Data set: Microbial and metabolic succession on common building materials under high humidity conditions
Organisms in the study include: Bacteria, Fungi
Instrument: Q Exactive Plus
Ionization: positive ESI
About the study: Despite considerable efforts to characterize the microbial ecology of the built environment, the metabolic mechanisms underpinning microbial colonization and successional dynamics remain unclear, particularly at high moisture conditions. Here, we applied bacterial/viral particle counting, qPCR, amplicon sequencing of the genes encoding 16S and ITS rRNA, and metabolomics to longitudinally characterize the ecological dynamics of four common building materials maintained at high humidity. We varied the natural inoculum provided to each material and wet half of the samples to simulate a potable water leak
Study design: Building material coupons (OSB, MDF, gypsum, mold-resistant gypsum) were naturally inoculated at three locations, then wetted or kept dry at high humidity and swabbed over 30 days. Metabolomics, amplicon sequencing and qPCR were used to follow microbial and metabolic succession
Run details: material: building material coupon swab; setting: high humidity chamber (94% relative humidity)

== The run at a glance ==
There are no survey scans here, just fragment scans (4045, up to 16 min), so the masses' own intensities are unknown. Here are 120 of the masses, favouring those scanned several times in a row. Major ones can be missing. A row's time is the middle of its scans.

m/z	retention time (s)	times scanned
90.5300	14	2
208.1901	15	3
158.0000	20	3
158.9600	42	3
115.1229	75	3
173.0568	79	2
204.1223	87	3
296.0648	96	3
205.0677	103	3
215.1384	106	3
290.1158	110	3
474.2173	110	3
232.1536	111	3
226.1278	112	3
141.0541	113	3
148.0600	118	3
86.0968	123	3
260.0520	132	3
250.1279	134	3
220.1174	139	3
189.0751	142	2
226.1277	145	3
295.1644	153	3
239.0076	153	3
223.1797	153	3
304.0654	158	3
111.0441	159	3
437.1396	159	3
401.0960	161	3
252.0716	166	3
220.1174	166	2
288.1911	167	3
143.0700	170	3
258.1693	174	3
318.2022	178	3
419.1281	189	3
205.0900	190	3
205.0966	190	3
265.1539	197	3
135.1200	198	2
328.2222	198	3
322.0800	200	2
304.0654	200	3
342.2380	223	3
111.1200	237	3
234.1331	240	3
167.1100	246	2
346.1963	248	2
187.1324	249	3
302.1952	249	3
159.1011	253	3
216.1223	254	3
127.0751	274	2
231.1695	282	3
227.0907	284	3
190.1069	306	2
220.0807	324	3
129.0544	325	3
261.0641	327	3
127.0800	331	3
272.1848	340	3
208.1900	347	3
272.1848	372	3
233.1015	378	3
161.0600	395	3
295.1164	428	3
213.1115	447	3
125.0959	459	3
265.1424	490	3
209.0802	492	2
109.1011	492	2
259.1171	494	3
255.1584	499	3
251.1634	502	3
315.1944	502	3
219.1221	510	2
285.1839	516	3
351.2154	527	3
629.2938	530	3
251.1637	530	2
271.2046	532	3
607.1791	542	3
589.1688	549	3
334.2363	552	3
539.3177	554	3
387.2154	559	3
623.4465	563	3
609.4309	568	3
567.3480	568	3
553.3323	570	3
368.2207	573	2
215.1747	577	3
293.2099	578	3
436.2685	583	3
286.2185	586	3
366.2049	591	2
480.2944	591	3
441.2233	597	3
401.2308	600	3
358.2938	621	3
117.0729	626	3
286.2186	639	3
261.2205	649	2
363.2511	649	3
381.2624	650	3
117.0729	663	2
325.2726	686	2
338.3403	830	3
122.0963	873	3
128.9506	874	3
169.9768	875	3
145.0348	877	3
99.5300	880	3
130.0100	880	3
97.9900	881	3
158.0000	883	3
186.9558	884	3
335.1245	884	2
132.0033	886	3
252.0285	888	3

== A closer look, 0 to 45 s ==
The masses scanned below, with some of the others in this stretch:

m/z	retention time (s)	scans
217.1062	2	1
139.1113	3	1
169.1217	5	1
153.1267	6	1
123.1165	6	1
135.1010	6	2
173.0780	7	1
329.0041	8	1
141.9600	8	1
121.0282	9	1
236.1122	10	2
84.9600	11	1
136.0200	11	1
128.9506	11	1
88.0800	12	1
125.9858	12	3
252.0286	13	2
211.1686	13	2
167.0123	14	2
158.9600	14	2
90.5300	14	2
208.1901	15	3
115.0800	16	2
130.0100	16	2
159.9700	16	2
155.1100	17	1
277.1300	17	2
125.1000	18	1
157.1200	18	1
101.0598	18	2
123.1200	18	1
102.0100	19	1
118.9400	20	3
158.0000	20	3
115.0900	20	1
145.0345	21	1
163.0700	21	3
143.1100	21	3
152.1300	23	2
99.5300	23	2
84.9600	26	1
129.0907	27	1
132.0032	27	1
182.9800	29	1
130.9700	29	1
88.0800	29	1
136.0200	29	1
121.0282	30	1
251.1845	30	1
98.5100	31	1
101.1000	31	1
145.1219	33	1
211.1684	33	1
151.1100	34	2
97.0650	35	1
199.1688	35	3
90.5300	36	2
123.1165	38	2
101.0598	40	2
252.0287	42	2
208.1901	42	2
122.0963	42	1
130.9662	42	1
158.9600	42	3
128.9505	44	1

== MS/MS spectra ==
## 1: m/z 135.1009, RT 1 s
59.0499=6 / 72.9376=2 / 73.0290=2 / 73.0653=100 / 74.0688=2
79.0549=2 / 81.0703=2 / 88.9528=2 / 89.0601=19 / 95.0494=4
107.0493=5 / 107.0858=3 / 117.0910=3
[M+H]+ of C6H14O3, probably 2-(2-Ethoxyethoxy)ethanol, CCOCCOCCO. (p = 0.80). Class: Organooxygen compounds.
Peaks: 59.0499 = C3H7O+; 73.0653 = C4H9O+ (piece *CCOCC); 89.0601 = C4H9O2+
Possible structures for C6H14O3 [M+H]+ (probability): 2-(2-Ethoxyethoxy)ethanol, CCOCCOCCO: 80%; something else: 20%

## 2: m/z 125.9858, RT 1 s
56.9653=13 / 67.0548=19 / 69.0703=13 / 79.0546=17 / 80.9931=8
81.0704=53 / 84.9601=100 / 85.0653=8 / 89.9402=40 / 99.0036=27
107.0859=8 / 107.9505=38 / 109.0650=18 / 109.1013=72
Likely inorganic or metal-containing ion. This scan alone may not settle the call. (p = 0.78)

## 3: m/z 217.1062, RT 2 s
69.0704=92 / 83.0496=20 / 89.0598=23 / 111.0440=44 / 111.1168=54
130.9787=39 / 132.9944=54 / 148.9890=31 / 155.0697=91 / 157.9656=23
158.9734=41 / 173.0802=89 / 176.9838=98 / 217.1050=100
Small ions: 111.1168 C8H15+, 89.0598 C4H9O2+, 83.0496 C5H7O+, 69.0704 C5H9+.

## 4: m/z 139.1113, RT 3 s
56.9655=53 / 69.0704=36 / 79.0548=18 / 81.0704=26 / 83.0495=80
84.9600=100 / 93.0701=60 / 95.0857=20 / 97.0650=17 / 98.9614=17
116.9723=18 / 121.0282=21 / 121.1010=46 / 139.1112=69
Ion formula C9H15O+; adduct and structure open. (p = 1.00).
Peaks: 69.0704 = C5H9+; 79.0548 = C6H7+; 81.0704 = C6H9+; 83.0495 = C5H7O+; 93.0701 = C7H9+; 95.0857 = C7H11+; 97.0650 = C6H9O+; 121.1010 = C9H13+; 139.1112 = C9H15O+ precursor
Possible structures for C9H14O [M+H]+ (probability): Trans,cis-2,6-Nonadienal, CCC=CCCC=CC=O: 8%; 7-methyloct-6-en-1-yn-3-ol, C#CC(O)CCC=C(C)C: 5%; CC(C)C1C=CC(=O)CC1: 5%; something else: 82%

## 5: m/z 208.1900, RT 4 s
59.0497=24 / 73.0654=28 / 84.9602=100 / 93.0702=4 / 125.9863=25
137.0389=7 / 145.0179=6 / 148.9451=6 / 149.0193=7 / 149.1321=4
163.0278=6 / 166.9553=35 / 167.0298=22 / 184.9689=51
Ion formula probably C10H26NO3+. This scan alone may not settle the call. Some main peaks are unassigned, so the spectrum may be mixed.

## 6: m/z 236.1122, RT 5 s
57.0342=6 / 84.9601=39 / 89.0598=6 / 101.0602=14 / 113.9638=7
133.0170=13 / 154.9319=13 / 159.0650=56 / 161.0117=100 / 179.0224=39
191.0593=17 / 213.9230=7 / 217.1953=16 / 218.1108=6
Ion formula C9H18NO6+; adduct and structure open. Some main peaks are unassigned, so the spectrum may be mixed.

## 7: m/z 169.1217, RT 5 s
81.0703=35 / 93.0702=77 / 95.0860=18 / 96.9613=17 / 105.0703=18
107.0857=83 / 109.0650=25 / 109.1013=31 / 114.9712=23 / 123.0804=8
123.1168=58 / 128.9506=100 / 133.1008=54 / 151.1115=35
Ion C10H17O2+, likely [M+H]+ of C10H16O2; structure open. (p = 0.96).
Peaks: 81.0703 = C6H9+; 93.0702 = C7H9+; 95.0860 = C7H11+; 105.0703 = C8H9+; 107.0857 = C8H11+; 109.0650 = C7H9O+; 109.1013 = C8H13+; 123.0804 = C8H11O+; 123.1168 = C9H15+; 133.1008 = C10H13+; 151.1115 = C10H15O+

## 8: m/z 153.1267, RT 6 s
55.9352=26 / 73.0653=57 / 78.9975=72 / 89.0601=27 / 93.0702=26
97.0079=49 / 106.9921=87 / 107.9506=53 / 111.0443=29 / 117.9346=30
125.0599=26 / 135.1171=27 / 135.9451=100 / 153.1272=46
Ion C10H17O+, likely [M+H]+ of C10H16O; structure open. Some main peaks are unassigned, so the spectrum may be mixed.

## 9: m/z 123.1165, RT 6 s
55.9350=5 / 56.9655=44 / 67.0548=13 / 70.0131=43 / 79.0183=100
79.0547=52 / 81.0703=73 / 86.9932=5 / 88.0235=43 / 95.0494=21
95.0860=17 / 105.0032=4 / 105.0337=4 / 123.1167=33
Ion formula C9H15+; adduct and structure open. May be an in-source fragment.

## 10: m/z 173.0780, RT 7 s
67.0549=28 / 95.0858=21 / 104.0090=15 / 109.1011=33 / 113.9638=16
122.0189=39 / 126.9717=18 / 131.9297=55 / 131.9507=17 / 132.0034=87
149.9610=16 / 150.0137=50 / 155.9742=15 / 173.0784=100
Ion formula C6H14NaO4+; adduct and structure open. Another ion of the same compound would help confirm this. Some main peaks are unassigned, so the spectrum may be mixed.

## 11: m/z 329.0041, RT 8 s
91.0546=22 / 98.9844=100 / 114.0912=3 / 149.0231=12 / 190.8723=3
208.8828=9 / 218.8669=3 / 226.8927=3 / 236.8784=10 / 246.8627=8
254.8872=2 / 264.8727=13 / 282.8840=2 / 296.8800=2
Likely inorganic or metal-containing ion. This scan alone may not settle the call. (p = 0.78)

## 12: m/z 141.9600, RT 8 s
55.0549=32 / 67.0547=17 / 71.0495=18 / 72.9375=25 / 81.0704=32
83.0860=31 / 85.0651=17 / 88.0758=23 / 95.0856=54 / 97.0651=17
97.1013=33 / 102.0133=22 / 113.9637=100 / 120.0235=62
No annotation.

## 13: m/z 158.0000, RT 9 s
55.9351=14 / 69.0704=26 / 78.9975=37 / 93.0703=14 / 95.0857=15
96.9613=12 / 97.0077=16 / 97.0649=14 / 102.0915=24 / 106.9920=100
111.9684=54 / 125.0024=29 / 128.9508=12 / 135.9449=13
Unknown.

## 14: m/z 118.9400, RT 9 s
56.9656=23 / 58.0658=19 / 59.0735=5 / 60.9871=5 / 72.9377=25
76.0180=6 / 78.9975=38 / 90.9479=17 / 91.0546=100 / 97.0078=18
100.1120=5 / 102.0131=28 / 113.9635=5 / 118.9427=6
Not annotated.

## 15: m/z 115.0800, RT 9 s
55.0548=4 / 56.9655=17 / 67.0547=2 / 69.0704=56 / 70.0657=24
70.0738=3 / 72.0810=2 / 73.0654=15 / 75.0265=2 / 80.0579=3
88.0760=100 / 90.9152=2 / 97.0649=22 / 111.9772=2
No confident match or formula.

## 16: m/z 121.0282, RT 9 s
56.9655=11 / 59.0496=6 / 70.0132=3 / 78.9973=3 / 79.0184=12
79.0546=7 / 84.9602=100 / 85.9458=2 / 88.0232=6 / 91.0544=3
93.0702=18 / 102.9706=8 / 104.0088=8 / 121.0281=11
Probably not a sample metabolite as such: calcium adduct ion, CaCH9N2O2+. (p = 0.79)

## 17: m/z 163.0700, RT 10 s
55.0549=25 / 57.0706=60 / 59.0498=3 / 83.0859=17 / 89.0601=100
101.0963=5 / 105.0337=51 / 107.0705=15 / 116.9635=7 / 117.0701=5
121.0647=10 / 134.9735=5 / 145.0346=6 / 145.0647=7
Small ions: 107.0705 C4H11O3+, 89.0601 C4H9O2+.

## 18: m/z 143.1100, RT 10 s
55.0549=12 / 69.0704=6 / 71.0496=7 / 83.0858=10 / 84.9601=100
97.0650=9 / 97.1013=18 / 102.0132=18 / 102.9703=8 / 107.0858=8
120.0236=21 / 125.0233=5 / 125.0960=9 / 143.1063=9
Unassigned.

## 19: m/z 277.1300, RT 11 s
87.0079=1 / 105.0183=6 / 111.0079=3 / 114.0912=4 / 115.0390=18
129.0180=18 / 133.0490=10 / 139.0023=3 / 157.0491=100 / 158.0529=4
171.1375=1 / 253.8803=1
Small ions: 115.0390 C5H7O3+, 105.0183 C3H5O4+.

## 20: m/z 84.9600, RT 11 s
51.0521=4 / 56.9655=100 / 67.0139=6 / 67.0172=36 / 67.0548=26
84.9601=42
Neutral losses: CO to 56.9655.

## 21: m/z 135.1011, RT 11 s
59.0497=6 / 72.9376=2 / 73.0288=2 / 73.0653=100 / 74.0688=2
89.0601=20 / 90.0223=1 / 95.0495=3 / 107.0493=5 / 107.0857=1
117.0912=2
Ion formula C6H15O3+; adduct and structure open. (p = 1.00). Class: Organooxygen compounds.
Peaks: 59.0497 = C3H7O+; 73.0653 = C4H9O+; 89.0601 = C4H9O2+

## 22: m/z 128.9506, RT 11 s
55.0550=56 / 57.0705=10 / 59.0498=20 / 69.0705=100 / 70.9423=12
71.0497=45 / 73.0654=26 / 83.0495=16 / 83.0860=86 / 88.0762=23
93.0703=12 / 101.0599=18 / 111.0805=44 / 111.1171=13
No confident match or formula.

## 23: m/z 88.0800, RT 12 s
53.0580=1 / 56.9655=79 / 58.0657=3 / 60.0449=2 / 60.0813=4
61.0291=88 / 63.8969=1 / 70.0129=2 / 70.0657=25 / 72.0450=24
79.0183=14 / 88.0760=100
Not annotated.

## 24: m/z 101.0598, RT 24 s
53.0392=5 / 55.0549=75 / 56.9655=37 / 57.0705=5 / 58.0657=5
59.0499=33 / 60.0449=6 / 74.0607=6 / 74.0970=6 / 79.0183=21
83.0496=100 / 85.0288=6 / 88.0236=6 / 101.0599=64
Ion formula C5H9O2+; adduct and structure open. May be an in-source fragment. (p = 1.00).
Peaks: 53.0392 = C4H5+; 55.0549 = C4H7+; 57.0705 = C4H9+; 59.0499 = C3H7O+; 83.0496 = C5H7O+; 85.0288 = C4H5O2+; 101.0599 = C5H9O2+ precursor

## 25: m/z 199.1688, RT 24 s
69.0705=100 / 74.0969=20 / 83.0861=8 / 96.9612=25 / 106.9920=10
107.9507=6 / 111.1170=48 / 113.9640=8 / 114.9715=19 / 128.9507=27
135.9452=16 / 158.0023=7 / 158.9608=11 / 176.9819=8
Ion C12H23O2+, likely [M+H]+ of C12H22O2; structure open. (p = 0.93).
Peaks: 69.0705 = C5H9+; 83.0861 = C6H11+; 111.1170 = C8H15+

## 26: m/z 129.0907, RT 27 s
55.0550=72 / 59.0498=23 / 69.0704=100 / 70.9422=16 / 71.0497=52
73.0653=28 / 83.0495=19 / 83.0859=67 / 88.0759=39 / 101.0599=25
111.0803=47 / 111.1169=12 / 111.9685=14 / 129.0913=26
Ion C7H13O2+, likely [M+H]+ of C7H12O2; structure open. (p = 0.92).
Peaks: 55.0550 = C4H7+; 59.0498 = C3H7O+; 69.0704 = C5H9+; 71.0497 = C4H7O+; 73.0653 = C4H9O+; 83.0495 = C5H7O+; 83.0859 = C6H11+; 101.0599 = C5H9O2+; 111.0803 = C7H11O+; 129.0913 = C7H13O2+ precursor

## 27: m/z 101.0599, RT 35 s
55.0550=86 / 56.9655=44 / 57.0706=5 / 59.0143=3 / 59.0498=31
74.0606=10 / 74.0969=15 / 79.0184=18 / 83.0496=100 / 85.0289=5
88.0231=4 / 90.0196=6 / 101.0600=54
Ion C5H9O2+, likely [M+H]+ of C5H8O2; structure open. (p = 0.99).
Peaks: 55.0550 = C4H7+; 57.0706 = C4H9+; 59.0498 = C3H7O+; 83.0496 = C5H7O+; 85.0289 = C4H5O2+; 101.0600 = C5H9O2+ precursor
Possible structures for C5H8O2 [M+H]+ (probability): Acetylacetone, CC(=O)CC(C)=O: 35%; 4-Oxopentanal, CC(=O)CCC=O: 10%; Glutaraldehyde, O=CCCCC=O: 9%; something else: 46%

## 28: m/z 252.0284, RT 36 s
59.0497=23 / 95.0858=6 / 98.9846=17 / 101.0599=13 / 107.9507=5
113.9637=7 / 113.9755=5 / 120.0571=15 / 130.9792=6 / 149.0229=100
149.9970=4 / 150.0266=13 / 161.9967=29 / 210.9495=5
Small ions: 101.0599 C5H9O2+, 59.0497 C3H7O+.

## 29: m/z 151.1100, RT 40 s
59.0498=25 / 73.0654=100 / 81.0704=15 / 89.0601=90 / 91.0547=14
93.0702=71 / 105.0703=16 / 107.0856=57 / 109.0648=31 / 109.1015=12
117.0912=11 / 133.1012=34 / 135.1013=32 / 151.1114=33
Ion formula C10H15O+; adduct and structure open. (p = 0.92).
Peaks: 59.0498 = C3H7O+; 73.0654 = C4H9O+; 81.0704 = C6H9+; 91.0547 = C7H7+; 93.0702 = C7H9+; 105.0703 = C8H9+; 107.0856 = C8H11+; 109.0648 = C7H9O+; 109.1015 = C8H13+; 133.1012 = C10H13+; 151.1114 = C10H15O+ precursor

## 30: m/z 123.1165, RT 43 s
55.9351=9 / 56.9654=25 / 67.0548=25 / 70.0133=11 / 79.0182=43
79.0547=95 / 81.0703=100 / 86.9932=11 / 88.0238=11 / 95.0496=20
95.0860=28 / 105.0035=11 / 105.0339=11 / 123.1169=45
Ion formula C9H15+; adduct and structure open. May be an in-source fragment. (p = 0.95).
Peaks: 67.0548 = C5H7+; 79.0547 = C6H7+; 81.0703 = C6H9+; 95.0860 = C7H11+; 123.1169 = C9H15+ precursor

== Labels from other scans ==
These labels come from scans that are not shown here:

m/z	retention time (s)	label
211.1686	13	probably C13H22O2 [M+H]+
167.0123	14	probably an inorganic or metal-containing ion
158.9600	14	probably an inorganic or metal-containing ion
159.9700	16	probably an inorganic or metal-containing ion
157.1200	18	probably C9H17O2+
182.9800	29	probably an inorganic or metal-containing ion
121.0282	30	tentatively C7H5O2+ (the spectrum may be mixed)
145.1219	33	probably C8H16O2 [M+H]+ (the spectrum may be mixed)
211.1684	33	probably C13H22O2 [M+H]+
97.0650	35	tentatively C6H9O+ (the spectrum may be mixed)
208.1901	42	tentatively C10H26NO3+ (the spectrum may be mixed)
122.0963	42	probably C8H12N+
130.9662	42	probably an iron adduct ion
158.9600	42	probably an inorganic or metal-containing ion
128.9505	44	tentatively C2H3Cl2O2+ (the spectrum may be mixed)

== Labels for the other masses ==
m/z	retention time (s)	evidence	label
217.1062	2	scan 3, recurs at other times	no label (perhaps background, or a peak's tail)
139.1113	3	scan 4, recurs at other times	C9H15O+ (perhaps background, or a peak's tail)
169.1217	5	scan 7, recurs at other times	probably C10H16O2 [M+H]+ (perhaps background, or a peak's tail)
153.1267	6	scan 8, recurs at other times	probably C10H16O [M+H]+ (the spectrum may be mixed) (perhaps background, or a peak's tail)
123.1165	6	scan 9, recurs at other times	probably C9H15+ (perhaps background, or a peak's tail)
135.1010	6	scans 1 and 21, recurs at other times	likely 2-(2-Ethoxyethoxy)ethanol, C6H14O3 [M+H]+, usually a lab contaminant (perhaps background, or a peak's tail)
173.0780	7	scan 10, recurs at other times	probably C6H14NaO4+ (the spectrum may be mixed) (perhaps background, or a peak's tail)
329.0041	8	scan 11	probably an inorganic or metal-containing ion
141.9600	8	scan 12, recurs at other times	no label (perhaps background, or a peak's tail)
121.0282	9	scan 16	probably a calcium adduct ion
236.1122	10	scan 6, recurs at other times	probably C9H18NO6+ (the spectrum may be mixed) (perhaps background, or a peak's tail)
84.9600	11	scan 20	no label
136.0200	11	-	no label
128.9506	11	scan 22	no label
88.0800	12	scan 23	no label
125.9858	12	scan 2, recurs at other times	probably an inorganic or metal-containing ion (perhaps background, or a peak's tail)
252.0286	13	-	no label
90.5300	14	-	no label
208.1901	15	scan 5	tentatively C10H26NO3+ (the spectrum may be mixed)
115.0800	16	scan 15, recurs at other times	no label (perhaps background, or a peak's tail)
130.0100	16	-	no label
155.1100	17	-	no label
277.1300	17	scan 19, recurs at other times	no label (perhaps background, or a peak's tail)
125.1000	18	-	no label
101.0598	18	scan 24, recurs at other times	C5H9O2+ (perhaps background, or a peak's tail)
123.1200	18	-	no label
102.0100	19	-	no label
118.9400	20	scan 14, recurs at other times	no label (perhaps background, or a peak's tail)
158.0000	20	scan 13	no label
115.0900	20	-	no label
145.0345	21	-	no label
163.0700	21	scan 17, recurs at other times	no label (perhaps background, or a peak's tail)
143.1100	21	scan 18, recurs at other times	no label (perhaps background, or a peak's tail)
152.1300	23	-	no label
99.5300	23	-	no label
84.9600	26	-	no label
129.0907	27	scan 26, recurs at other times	probably C7H12O2 [M+H]+ (perhaps background, or a peak's tail)
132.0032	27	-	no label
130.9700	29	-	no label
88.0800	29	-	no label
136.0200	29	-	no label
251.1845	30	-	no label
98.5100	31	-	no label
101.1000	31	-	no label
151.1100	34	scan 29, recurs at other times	C10H15O+ (perhaps background, or a peak's tail)
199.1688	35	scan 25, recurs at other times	probably C12H22O2 [M+H]+ (perhaps background, or a peak's tail)
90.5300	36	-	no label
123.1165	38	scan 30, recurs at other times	probably C9H15+ (perhaps background, or a peak's tail)
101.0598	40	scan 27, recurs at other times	probably C5H8O2 [M+H]+ (perhaps background, or a peak's tail)
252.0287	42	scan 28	no label